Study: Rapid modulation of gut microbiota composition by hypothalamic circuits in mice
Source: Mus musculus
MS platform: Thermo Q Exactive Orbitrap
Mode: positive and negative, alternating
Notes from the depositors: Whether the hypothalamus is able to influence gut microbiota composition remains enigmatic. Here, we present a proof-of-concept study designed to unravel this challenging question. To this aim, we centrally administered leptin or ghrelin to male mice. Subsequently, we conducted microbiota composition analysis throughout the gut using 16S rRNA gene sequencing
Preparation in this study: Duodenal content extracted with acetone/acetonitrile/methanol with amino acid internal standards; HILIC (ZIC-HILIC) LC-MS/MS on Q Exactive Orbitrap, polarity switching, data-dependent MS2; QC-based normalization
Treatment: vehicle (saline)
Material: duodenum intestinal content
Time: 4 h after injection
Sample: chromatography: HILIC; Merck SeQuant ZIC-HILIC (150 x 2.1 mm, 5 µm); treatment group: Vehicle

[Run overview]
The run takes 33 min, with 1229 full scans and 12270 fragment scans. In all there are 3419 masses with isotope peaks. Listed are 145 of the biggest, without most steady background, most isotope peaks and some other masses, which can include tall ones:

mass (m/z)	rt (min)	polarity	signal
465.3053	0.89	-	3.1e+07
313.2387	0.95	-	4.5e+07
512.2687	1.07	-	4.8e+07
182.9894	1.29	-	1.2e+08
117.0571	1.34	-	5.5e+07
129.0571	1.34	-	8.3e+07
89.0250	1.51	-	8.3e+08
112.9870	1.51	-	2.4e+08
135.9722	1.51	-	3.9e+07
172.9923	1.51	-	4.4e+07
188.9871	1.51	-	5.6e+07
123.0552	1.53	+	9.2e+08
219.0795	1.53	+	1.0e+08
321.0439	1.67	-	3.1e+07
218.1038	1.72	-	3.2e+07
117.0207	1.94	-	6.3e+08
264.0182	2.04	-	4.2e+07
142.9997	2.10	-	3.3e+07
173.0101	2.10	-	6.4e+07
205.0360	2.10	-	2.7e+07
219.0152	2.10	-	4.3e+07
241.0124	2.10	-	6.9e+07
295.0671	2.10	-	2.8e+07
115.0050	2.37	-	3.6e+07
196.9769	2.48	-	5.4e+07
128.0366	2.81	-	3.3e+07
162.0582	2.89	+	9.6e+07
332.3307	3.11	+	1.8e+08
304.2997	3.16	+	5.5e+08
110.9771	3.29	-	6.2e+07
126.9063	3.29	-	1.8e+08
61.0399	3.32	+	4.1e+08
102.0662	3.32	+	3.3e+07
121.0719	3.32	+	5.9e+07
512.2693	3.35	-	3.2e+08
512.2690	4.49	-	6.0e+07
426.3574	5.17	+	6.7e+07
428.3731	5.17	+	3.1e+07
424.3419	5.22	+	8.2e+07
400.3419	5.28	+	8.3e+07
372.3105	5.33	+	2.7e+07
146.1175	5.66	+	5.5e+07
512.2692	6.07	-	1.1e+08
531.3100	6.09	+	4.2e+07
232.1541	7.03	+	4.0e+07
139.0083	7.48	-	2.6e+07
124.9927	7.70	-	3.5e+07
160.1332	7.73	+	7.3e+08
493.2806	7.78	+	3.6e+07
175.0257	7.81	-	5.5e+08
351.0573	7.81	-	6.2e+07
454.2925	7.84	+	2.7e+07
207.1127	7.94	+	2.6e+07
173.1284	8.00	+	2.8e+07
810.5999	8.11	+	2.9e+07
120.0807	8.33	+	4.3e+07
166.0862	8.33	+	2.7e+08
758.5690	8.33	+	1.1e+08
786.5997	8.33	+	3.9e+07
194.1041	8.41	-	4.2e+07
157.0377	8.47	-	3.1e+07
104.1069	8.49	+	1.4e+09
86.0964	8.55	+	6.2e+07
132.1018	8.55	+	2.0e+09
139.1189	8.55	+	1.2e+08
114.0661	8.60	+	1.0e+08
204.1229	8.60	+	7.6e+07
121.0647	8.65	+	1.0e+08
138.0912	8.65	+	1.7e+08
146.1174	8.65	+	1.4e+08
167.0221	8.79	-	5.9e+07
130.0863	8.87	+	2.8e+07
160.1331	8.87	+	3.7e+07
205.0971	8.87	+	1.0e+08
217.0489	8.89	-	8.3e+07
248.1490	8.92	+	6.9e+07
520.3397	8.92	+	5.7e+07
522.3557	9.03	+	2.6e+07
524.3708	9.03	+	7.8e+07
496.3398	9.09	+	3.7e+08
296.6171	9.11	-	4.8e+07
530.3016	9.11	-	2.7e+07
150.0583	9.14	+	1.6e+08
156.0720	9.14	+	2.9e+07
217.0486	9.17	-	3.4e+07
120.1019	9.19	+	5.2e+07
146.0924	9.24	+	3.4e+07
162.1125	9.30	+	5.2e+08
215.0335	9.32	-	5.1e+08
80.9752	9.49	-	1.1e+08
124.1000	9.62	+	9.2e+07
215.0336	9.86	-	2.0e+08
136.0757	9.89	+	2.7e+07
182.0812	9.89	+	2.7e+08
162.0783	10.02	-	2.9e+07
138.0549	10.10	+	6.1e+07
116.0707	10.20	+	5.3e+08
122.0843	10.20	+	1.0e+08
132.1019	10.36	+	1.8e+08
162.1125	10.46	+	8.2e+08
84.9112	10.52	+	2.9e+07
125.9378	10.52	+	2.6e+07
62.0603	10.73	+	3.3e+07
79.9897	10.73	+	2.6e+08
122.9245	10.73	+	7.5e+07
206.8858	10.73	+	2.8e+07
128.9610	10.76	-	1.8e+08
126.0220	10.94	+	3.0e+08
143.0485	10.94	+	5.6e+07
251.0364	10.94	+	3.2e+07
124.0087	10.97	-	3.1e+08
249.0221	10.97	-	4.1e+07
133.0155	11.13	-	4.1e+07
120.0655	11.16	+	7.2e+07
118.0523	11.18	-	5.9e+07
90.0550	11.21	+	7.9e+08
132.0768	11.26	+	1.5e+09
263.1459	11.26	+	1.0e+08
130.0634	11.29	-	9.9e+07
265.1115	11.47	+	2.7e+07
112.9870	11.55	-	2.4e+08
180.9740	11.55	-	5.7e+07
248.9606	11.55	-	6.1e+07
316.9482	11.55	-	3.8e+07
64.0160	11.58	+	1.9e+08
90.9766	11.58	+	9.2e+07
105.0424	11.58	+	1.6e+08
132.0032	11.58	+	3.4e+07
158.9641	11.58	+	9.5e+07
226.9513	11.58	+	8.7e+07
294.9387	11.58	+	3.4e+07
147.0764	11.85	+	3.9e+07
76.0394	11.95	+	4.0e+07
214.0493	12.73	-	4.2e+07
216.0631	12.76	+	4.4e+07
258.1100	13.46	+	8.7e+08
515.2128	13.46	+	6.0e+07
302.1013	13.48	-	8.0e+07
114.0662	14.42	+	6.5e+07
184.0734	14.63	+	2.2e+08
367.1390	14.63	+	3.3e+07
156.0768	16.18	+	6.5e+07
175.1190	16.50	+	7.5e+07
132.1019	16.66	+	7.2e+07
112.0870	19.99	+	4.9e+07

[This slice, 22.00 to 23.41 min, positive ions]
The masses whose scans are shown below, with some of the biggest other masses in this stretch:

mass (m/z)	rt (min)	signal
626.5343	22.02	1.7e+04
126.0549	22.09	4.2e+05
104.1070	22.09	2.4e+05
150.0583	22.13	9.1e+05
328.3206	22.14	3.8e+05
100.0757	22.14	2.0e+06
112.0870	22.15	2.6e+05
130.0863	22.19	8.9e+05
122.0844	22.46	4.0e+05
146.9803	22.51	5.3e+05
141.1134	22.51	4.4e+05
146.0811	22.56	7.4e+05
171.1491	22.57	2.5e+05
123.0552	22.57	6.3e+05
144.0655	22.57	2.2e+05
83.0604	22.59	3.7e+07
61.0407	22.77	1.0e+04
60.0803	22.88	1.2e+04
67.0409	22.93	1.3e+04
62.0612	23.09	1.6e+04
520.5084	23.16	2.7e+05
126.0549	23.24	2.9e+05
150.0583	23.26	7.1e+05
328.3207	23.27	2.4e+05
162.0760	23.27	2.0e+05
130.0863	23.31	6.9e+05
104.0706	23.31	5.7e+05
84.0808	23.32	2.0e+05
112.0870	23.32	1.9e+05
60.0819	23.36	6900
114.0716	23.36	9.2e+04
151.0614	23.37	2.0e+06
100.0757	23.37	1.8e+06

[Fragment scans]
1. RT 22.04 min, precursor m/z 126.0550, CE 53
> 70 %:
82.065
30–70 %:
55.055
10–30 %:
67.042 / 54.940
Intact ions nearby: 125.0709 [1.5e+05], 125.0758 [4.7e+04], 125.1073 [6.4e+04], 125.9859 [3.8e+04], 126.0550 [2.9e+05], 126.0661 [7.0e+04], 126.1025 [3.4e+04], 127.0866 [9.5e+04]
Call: The ion is C6H8NO2+. Confidence 0.99.
Peak formulas, by exact mass:
  55.055 C4H7+ (C2HNO2 lost)
  82.065 C5H8N+ (CO2 lost)

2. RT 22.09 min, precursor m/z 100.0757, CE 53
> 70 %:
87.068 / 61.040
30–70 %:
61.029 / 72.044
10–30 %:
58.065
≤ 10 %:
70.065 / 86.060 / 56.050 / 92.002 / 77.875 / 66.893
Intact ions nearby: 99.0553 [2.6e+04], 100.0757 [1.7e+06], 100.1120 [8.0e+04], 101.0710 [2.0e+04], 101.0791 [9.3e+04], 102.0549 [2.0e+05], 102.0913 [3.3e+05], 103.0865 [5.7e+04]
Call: The ion is C5H10NO+. Confidence 0.90.
Peak formulas, by exact mass:
  58.065 C3H8N+ (C2H2O lost)
  70.065 C4H8N+ (CH2O lost)
  72.044 C3H6NO+ (C2H4 lost)

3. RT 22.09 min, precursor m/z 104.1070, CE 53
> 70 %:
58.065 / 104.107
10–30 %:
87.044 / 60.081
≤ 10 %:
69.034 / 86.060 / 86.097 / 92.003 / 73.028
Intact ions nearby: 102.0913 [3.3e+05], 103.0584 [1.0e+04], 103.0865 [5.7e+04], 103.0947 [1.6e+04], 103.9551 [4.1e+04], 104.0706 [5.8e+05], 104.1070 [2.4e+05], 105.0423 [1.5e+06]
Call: The ion is C5H14NO+. Confidence 1.00.
Peak formulas, by exact mass:
  58.065 C3H8N+ (C2H6O lost)
  60.081 C3H10N+ (C2H4O lost)
  104.107 C5H14NO+ (precursor)

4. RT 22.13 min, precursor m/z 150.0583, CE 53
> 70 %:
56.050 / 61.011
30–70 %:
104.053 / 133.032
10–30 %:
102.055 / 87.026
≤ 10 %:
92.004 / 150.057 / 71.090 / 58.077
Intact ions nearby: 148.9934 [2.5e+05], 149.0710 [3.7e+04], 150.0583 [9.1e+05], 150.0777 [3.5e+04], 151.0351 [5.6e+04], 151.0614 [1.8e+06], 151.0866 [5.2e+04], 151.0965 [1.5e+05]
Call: Putatively Methionine (C5H11NO2S, [M+H]+): CSCCC(N)C(=O)O. (Carboxylic acids and derivatives).
Peak formulas, by exact mass:
  56.050 C3H6N+ (C2H6O2S lost)
  61.011 C2H5S+ (C3H7NO2 lost)
  87.026 C4H7S+ (CH5NO2 lost)
  102.055 C4H8NO2+ (CH4S lost)
  104.053 C4H10NS+ (CH2O2 lost)
  133.032 C5H9O2S+ (NH3 lost)
  150.057 C5H12NO2S+ (precursor)

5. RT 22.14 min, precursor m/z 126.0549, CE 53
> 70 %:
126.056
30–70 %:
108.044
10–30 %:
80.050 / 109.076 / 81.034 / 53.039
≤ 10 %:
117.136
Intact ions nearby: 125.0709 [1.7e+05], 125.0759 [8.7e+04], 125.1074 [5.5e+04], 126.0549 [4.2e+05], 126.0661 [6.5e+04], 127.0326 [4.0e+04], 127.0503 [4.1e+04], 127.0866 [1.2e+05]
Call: Ion C6H8NO2+, likely [M+H]+ of C6H7NO2; structure open. Confidence 0.95.
Candidates for C6H7NO2 [M+H]+, with the chance of each:
  4-Aminocatechol, Nc1ccc(O)c(O)c1 (6%)
  3-aminobenzene-1,2-diol, Nc1cccc(O)c1O (4%)
  none of these (90%)
Peak formulas, by exact mass:
  53.039 C4H5+ (C2H3NO2 lost)
  80.050 C5H6N+ (CH2O2 lost)
  81.034 C5H5O+ (CH3NO lost)
  108.044 C6H6NO+ (H2O lost)
  126.056 C6H8NO2+ (precursor)

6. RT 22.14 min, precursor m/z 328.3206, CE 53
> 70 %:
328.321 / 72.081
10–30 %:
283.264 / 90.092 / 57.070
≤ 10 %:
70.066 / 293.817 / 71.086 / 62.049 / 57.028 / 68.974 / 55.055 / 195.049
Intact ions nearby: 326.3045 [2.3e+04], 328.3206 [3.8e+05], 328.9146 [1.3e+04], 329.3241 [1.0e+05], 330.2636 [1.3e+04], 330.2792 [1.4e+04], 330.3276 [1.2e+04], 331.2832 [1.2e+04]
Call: Ion C20H42NO2+, likely [M+H]+ of C20H41NO2; structure open. Confidence 0.96.
Candidates for C20H41NO2 [M+H]+, with the chance of each:
  2-(dimethylamino)ethyl hexadecanoate, CCCCCCCCCCCCCCCC(=O)OCCN(C)C (16%)
  1-(dimethylamino)ethyl hexadecanoate, CCCCCCCCCCCCCCCC(=O)OC(C)N(C)C (9%)
  none of these (75%)
Peak formulas, by exact mass:
  55.055 C4H7+
  57.070 C4H9+
  70.066 C4H8N+
  71.086 C5H11+
  72.081 C4H10N+
  90.092 C4H12NO+
  283.264 C18H35O2+ (C2H7N lost)
  328.321 C20H42NO2+ (precursor)

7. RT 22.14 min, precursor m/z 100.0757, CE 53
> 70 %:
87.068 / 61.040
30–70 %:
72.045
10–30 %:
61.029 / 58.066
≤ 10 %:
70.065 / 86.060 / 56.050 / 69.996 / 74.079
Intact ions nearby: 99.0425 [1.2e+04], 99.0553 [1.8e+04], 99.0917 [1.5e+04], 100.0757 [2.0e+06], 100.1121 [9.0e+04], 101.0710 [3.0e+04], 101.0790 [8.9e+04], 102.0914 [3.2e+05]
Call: The ion is C5H10NO+. Confidence 0.90.
Peak formulas, by exact mass:
  56.050 C3H6N+ (C2H4O lost)
  58.066 C3H8N+ (C2H2O lost)
  70.065 C4H8N+ (CH2O lost)
  72.045 C3H6NO+ (C2H4 lost)
  86.060 C4H8NO+ (CH2 lost)

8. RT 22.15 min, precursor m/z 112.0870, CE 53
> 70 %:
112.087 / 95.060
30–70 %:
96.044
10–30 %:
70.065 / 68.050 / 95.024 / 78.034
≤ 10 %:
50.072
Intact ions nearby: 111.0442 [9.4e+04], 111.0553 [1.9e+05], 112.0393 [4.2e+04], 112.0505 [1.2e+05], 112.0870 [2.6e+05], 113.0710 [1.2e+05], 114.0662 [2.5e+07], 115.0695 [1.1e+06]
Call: The ion is C5H10N3+. May be an in-source fragment. Confidence 1.00.
Peak formulas, by exact mass:
  68.050 C4H6N+ (CH4N2 lost)
  70.065 C4H8N+ (CH2N2 lost)
  95.060 C5H7N2+ (NH3 lost)
  112.087 C5H10N3+ (precursor)

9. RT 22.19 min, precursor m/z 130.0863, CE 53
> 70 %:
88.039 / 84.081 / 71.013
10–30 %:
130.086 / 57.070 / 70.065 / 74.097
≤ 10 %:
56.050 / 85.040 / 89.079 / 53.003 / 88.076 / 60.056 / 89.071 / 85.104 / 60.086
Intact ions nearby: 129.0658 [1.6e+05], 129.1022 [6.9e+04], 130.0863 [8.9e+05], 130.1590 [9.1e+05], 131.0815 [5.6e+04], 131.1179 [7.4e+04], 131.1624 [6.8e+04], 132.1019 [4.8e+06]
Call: Ion C6H12NO2+, likely [M+H]+ of C6H11NO2; structure open. Confidence 0.98. Class: Carboxylic acids and derivatives.
Candidates for C6H11NO2 [M+H]+, with the chance of each:
  Pipecolic acid, O=C(O)C1CCCCN1 (33%)
  2-iminohexanoic acid, CCCCC(=N)C(=O)O (4%)
  none of these (63%)
Peak formulas, by exact mass:
  53.003 C3HO+
  56.050 C3H6N+ (C3H6O2 lost)
  57.070 C4H9+ (C2H3NO2 lost)
  70.065 C4H8N+ (C2H4O2 lost)
  71.013 C3H3O2+ (C3H9N lost)
  74.097 C4H12N+ (C2O2 lost)
  84.081 C5H10N+ (CH2O2 lost)
  88.039 C3H6NO2+ (C3H6 lost)
  88.076 C4H10NO+ (C2H2O lost)
  130.086 C6H12NO2+ (precursor)

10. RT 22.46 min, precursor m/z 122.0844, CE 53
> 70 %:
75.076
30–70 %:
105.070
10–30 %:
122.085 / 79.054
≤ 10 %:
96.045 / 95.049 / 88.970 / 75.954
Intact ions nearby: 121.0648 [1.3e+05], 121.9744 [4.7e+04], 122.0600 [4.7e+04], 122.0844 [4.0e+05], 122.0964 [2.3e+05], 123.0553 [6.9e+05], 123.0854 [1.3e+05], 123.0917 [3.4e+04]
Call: Low-mass fragments fit 79.054 C6H7+. No confident formula. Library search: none.

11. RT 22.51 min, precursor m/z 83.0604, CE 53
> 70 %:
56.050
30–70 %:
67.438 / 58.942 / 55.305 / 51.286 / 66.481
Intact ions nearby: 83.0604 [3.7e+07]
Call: The ion is C4H7N2+. A better scan would help confirm this. Some main peaks are unassigned, so the spectrum may be mixed.

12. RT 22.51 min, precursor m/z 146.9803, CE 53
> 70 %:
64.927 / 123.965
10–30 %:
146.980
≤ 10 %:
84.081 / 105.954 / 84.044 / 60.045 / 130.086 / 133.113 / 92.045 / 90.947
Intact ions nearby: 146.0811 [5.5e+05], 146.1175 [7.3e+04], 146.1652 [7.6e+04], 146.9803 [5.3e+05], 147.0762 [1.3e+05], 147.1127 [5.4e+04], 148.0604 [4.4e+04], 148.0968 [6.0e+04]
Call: Reads as inorganic or metal-containing ion. Confidence 0.80.

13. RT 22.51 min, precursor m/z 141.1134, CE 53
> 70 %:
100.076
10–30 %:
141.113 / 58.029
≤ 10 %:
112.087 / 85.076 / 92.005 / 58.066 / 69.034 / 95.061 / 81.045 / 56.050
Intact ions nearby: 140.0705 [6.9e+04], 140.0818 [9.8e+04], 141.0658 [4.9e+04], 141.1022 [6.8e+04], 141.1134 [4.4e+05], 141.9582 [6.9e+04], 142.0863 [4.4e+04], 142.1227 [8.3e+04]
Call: The ion is C6H13N4+.

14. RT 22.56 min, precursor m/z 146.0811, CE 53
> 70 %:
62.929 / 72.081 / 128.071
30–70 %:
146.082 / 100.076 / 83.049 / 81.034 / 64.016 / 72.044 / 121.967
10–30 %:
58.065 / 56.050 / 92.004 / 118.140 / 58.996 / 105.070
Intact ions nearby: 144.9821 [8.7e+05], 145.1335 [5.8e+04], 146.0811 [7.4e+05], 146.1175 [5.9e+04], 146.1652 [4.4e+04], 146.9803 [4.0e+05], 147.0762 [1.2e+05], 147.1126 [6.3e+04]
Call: The ion is C6H12NO3+. Confidence 1.00.
Peak formulas, by exact mass:
  56.050 C3H6N+ (C3H6O3 lost)
  58.065 C3H8N+ (C3H4O3 lost)
  72.044 C3H6NO+ (C3H6O2 lost)
  72.081 C4H10N+ (C2H2O3 lost)
  81.034 C5H5O+
  83.049 C5H7O+ (CH5NO2 lost)
  100.076 C5H10NO+ (CH2O2 lost)
  128.071 C6H10NO2+ (H2O lost)
  146.082 C6H12NO3+ (precursor)

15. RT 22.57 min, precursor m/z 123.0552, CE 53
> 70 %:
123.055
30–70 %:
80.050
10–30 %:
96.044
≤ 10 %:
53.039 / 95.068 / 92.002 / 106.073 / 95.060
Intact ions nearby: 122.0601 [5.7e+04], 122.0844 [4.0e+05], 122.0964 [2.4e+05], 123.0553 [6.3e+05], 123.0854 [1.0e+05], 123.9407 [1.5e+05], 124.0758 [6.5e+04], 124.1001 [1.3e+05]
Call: Likely Nicotinamide, NC(=O)c1cccnc1 (C6H6N2O, [M+H]+). Confidence 0.89. Class: Pyridines and derivatives.
Candidates for C6H6N2O [M+H]+, with the chance of each:
  Nicotinamide, NC(=O)c1cccnc1 (89%)
  Isonicotinamide, NC(=O)c1ccncc1 (4%)
  none of these (7%)
Peak formulas, by exact mass:
  53.039 C4H5+ (C2H2N2O lost)
  80.050 C5H6N+ (HNCO lost)
  95.060 C5H7N2+ (CO lost)
  96.044 C5H6NO+ (HCN lost)
  123.055 C6H7N2O+ (precursor)

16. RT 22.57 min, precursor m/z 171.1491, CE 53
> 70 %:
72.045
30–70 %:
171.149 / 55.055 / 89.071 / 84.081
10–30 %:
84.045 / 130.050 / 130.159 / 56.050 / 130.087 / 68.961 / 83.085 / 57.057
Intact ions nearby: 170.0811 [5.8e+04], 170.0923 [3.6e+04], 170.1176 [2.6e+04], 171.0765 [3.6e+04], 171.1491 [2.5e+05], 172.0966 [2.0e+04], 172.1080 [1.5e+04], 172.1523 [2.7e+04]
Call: Tentatively 3-Cyclohexyl-1,1-dimethylurea, CN(C)C(=O)NC1CCCCC1 (C9H18N2O, [M+H]+). Confidence 0.61.
Candidates for C9H18N2O [M+H]+, with the chance of each:
  3-Cyclohexyl-1,1-dimethylurea, CN(C)C(=O)NC1CCCCC1 (61%)
  N,N,4,4,6-pentamethyl-5,6-dihydro-1,3-oxazin-2-amine, CC1CC(C)(C)N=C(N(C)C)O1 (10%)
  none of these (29%)
Peak formulas, by exact mass:
  55.055 C4H7+
  56.050 C3H6N+
  72.045 C3H6NO+ (C6H13N lost)
  83.085 C6H11+ (C3H8N2O lost)
  84.045 C4H6NO+ (C5H13N lost)
  84.081 C5H10N+ (C4H9NO lost)
  89.071 C3H9N2O+ (C6H10 lost)
  171.149 C9H19N2O+ (precursor)

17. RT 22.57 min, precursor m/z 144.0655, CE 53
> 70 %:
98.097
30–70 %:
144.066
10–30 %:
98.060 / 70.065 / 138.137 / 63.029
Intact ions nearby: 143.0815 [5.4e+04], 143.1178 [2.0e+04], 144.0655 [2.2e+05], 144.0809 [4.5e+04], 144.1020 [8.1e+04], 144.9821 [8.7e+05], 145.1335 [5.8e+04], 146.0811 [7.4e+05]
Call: Best ion formula, uncertain: C6H10NO3+.

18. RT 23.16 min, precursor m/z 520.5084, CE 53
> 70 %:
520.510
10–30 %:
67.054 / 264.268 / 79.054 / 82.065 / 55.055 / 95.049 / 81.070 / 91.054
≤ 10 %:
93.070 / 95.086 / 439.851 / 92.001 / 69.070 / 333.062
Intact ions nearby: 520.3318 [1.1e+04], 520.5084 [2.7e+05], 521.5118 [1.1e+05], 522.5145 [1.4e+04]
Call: [M+H-H2O]+ of Cer 18:1;O2/16:0, C34H67NO3 (rule-based lipid annotation).
Peak formulas, by exact mass:
  55.055 C4H7+
  67.054 C5H7+
  69.070 C5H9+
  79.054 C6H7+
  81.070 C6H9+
  82.065 C5H8N+
  91.054 C7H7+
  93.070 C7H9+
  95.049 C6H7O+
  95.086 C7H11+
  264.268 C18H34N+
  520.510 C34H66NO2+ (precursor)

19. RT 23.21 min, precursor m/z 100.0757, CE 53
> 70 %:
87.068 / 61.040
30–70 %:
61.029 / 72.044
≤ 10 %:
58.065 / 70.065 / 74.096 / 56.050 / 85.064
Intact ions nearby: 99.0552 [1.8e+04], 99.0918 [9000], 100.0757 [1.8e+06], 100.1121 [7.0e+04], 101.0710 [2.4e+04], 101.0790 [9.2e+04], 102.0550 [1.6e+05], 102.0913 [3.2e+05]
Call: The ion is C5H10NO+. Confidence 0.90.
Peak formulas, by exact mass:
  56.050 C3H6N+ (C2H4O lost)
  58.065 C3H8N+ (C2H2O lost)
  70.065 C4H8N+ (CH2O lost)
  72.044 C3H6NO+ (C2H4 lost)

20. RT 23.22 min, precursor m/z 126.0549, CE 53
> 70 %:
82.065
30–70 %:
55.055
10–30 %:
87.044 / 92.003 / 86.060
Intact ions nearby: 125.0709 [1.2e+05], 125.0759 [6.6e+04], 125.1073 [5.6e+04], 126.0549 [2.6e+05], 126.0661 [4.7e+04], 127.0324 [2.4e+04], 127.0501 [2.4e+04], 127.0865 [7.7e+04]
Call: The ion is C6H8NO2+. Confidence 0.99.
Peak formulas, by exact mass:
  55.055 C4H7+ (C2HNO2 lost)
  82.065 C5H8N+ (CO2 lost)
  87.044 C4H7O2+ (C2HN lost)

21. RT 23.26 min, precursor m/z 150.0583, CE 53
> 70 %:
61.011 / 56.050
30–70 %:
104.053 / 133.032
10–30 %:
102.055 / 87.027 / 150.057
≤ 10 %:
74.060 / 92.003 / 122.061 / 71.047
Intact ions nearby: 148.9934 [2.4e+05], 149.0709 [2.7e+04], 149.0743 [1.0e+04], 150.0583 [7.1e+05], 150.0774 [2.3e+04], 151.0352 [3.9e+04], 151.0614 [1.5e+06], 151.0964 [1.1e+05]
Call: Putatively Methionine (C5H11NO2S, [M+H]+): CSCCC(N)C(=O)O. (Carboxylic acids and derivatives).
Peak formulas, by exact mass:
  56.050 C3H6N+ (C2H6O2S lost)
  61.011 C2H5S+ (C3H7NO2 lost)
  74.060 C3H8NO+ (C2H4OS lost)
  87.027 C4H7S+ (CH5NO2 lost)
  102.055 C4H8NO2+ (CH4S lost)
  104.053 C4H10NS+ (CH2O2 lost)
  133.032 C5H9O2S+ (NH3 lost)
  150.057 C5H12NO2S+ (precursor)

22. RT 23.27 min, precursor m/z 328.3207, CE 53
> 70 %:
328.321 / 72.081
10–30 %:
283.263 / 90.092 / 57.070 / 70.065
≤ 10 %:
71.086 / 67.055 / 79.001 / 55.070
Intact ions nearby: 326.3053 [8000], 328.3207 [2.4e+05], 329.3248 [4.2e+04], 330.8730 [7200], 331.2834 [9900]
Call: Ion C20H42NO2+, likely [M+H]+ of C20H41NO2; structure open. Confidence 0.97. Class: Fatty Acyls.
Candidates for C20H41NO2 [M+H]+, with the chance of each:
  2-(dimethylamino)ethyl hexadecanoate, CCCCCCCCCCCCCCCC(=O)OCCN(C)C (16%)
  1-(dimethylamino)ethyl hexadecanoate, CCCCCCCCCCCCCCCC(=O)OC(C)N(C)C (9%)
  none of these (75%)
Peak formulas, by exact mass:
  57.070 C4H9+
  67.055 C5H7+
  70.065 C4H8N+
  71.086 C5H11+
  72.081 C4H10N+
  90.092 C4H12NO+
  283.263 C18H35O2+ (C2H7N lost)
  328.321 C20H42NO2+ (precursor)

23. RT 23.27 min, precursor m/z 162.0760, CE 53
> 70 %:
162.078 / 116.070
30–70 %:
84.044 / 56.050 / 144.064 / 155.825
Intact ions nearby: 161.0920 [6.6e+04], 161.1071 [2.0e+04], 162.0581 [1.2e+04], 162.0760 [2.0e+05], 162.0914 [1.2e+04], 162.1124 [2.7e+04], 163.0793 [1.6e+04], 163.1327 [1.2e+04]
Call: Ion C6H12NO4+, likely [M+H]+ of C6H11NO4; structure open. Confidence 0.95.
Candidates for C6H11NO4 [M+H]+, with the chance of each:
  Glutamic acid gamma methyl ester, COC(=O)CCC(N)C(=O)O (27%)
  methyl glutamate, COC(=O)C(N)CCC(=O)O (4%)
  none of these (69%)
Peak formulas, by exact mass:
  56.050 C3H6N+
  84.044 C4H6NO+ (C2H6O3 lost)
  116.070 C5H10NO2+ (CH2O2 lost)
  162.078 C6H12NO4+ (precursor)

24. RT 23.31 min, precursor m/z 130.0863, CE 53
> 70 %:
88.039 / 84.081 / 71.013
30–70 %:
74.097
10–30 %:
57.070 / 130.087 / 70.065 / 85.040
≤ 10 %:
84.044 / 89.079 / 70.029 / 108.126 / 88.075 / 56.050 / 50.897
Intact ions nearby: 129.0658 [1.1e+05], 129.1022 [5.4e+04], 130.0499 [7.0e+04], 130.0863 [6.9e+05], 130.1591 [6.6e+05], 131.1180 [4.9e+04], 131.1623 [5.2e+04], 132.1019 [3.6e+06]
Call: Ion C6H12NO2+, likely [M+H]+ of C6H11NO2; structure open. Confidence 0.98. Class: Carboxylic acids and derivatives.
Candidates for C6H11NO2 [M+H]+, with the chance of each:
  Pipecolic acid, O=C(O)C1CCCCN1 (33%)
  2-iminohexanoic acid, CCCCC(=N)C(=O)O (4%)
  none of these (63%)
Peak formulas, by exact mass:
  56.050 C3H6N+ (C3H6O2 lost)
  57.070 C4H9+ (C2H3NO2 lost)
  70.029 C3H4NO+ (C3H8O lost)
  70.065 C4H8N+ (C2H4O2 lost)
  71.013 C3H3O2+ (C3H9N lost)
  74.097 C4H12N+ (C2O2 lost)
  84.044 C4H6NO+ (C2H6O lost)
  84.081 C5H10N+ (CH2O2 lost)
  88.039 C3H6NO2+ (C3H6 lost)
  88.075 C4H10NO+ (C2H2O lost)
  130.087 C6H12NO2+ (precursor)

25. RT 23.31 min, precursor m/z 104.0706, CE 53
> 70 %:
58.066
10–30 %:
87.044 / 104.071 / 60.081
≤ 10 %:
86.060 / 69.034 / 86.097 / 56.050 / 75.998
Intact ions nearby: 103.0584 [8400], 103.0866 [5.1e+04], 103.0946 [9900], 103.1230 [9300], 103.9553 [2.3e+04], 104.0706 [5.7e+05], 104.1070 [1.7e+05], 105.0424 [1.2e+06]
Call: Ion C4H10NO2+, likely [M+H]+ of C4H9NO2; structure open. Confidence 0.88.
Peak formulas, by exact mass:
  58.066 C3H8N+ (CH2O2 lost)
  60.081 C3H10N+ (CO2 lost)
  69.034 C4H5O+ (H2O + NH3 lost)
  86.060 C4H8NO+ (H2O lost)
  87.044 C4H7O2+ (NH3 lost)
  104.071 C4H10NO2+ (precursor)

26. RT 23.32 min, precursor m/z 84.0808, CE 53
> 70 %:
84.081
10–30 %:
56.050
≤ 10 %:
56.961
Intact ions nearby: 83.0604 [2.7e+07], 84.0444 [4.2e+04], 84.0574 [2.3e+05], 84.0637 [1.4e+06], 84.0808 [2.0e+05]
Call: The ion is C5H10N+. Confidence 1.00.
Peak formulas, by exact mass:
  56.050 C3H6N+ (C2H4 lost)
  84.081 C5H10N+ (precursor)

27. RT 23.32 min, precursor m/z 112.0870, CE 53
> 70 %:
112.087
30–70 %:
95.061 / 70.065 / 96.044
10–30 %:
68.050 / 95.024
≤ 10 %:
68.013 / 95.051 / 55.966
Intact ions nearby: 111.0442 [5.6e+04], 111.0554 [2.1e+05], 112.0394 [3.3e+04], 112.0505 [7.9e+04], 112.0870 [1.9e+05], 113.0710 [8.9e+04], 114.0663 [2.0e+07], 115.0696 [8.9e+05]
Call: The ion is C5H10N3+. May be an in-source fragment. Confidence 1.00.
Peak formulas, by exact mass:
  68.050 C4H6N+ (CH4N2 lost)
  70.065 C4H8N+ (CH2N2 lost)
  95.061 C5H7N2+ (NH3 lost)
  112.087 C5H10N3+ (precursor)

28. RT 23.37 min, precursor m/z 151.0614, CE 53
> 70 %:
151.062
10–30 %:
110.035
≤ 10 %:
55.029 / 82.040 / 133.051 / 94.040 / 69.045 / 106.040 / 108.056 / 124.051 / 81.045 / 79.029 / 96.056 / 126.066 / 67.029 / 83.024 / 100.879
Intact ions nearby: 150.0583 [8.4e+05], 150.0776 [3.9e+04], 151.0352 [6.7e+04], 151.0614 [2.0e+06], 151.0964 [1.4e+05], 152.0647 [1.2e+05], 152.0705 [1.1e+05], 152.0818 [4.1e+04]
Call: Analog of Hypoxanthine (O=c1[nH]cnc2[nH]cnc12); mass difference +14.0157, +CH2. So [M+H]+ of C6H6N4O. Treat the relationship as a lead only.
Peak formulas, by exact mass:
  55.029 C2H3N2+ (C4H4N2O lost)
  67.029 C3H3N2+ (C3H4N2O lost)
  69.045 C3H5N2+ (C3H2N2O lost)
  79.029 C4H3N2+ (C2H4N2O lost)
  81.045 C4H5N2+ (C2H2N2O lost)
  82.040 C3H4N3+ (C3H3NO lost)
  83.024 C3H3N2O+ (C3H4N2 lost)
  94.040 C4H4N3+ (C2H3NO lost)
  96.056 C4H6N3+ (C2HNO lost)
  106.040 C5H4N3+ (CH3NO lost)
  108.056 C5H6N3+ (HNCO lost)
  110.035 C4H4N3O+ (C2H3N lost)
  124.051 C5H6N3O+ (HCN lost)
  133.051 C6H5N4+ (H2O lost)
  151.062 C6H7N4O+ (precursor)

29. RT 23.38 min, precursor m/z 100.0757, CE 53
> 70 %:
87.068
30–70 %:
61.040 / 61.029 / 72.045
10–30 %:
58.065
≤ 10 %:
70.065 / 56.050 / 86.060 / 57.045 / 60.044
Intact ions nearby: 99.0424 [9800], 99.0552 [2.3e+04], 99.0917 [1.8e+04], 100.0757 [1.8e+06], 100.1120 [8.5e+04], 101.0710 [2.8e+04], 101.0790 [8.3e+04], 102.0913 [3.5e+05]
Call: The ion is C5H10NO+. Confidence 0.90.
Peak formulas, by exact mass:
  56.050 C3H6N+ (C2H4O lost)
  58.065 C3H8N+ (C2H2O lost)
  70.065 C4H8N+ (CH2O lost)
  72.045 C3H6NO+ (C2H4 lost)
  86.060 C4H8NO+ (CH2 lost)

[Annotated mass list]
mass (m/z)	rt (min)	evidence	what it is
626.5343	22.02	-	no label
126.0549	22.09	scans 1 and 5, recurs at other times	probably C6H7NO2 [M+H]+ (perhaps background, or a peak's tail)
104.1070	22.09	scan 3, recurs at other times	C5H14NO+ (perhaps background, or a peak's tail)
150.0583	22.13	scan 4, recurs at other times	putatively Methionine, C5H11NO2S [M+H]+ (perhaps background, or a peak's tail)
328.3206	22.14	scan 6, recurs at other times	probably C20H41NO2 [M+H]+ (perhaps background, or a peak's tail)
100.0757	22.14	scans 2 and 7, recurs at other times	C5H10NO+ (perhaps background, or a peak's tail)
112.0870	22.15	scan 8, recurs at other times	C5H10N3+ (perhaps background, or a peak's tail)
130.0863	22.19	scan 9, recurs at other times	probably C6H11NO2 [M+H]+ (perhaps background, or a peak's tail)
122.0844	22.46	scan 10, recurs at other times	no label (perhaps background, or a peak's tail)
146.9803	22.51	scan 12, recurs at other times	probably an inorganic or metal-containing ion (perhaps background, or a peak's tail)
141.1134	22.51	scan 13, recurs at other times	probably C6H13N4+ (perhaps background, or a peak's tail)
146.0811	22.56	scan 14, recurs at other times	C6H12NO3+ (perhaps background, or a peak's tail)
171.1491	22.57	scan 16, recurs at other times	tentatively 3-Cyclohexyl-1,1-dimethylurea, C9H18N2O [M+H]+ (perhaps background, or a peak's tail)
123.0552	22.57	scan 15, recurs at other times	likely Nicotinamide, C6H6N2O [M+H]+ (perhaps background, or a peak's tail)
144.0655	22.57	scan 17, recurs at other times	tentatively C6H10NO3+ (perhaps background, or a peak's tail)
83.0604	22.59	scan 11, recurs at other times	probably C4H7N2+ (the spectrum may be mixed) (perhaps background, or a peak's tail)
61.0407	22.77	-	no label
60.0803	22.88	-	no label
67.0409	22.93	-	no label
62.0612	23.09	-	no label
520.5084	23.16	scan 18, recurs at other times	Cer 18:1;O2/16:0, C34H67NO3 [M+H-H2O]+ (perhaps background, or a peak's tail)
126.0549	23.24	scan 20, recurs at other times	C6H8NO2+ (perhaps background, or a peak's tail)
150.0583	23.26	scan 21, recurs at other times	putatively Methionine, C5H11NO2S [M+H]+ (perhaps background, or a peak's tail)
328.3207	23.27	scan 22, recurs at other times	probably C20H41NO2 [M+H]+ (perhaps background, or a peak's tail)
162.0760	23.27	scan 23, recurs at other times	probably C6H11NO4 [M+H]+ (perhaps background, or a peak's tail)
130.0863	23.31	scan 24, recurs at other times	probably C6H11NO2 [M+H]+ (perhaps background, or a peak's tail)
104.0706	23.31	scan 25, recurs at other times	probably C4H9NO2 [M+H]+ (perhaps background, or a peak's tail)
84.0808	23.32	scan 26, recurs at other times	C5H10N+ (perhaps background, or a peak's tail)
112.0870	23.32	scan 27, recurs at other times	C5H10N3+ (perhaps background, or a peak's tail)
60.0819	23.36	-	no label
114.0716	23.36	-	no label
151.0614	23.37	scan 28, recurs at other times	probably C6H6N4O [M+H]+ (perhaps background, or a peak's tail)
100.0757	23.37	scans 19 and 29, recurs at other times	C5H10NO+ (perhaps background, or a peak's tail)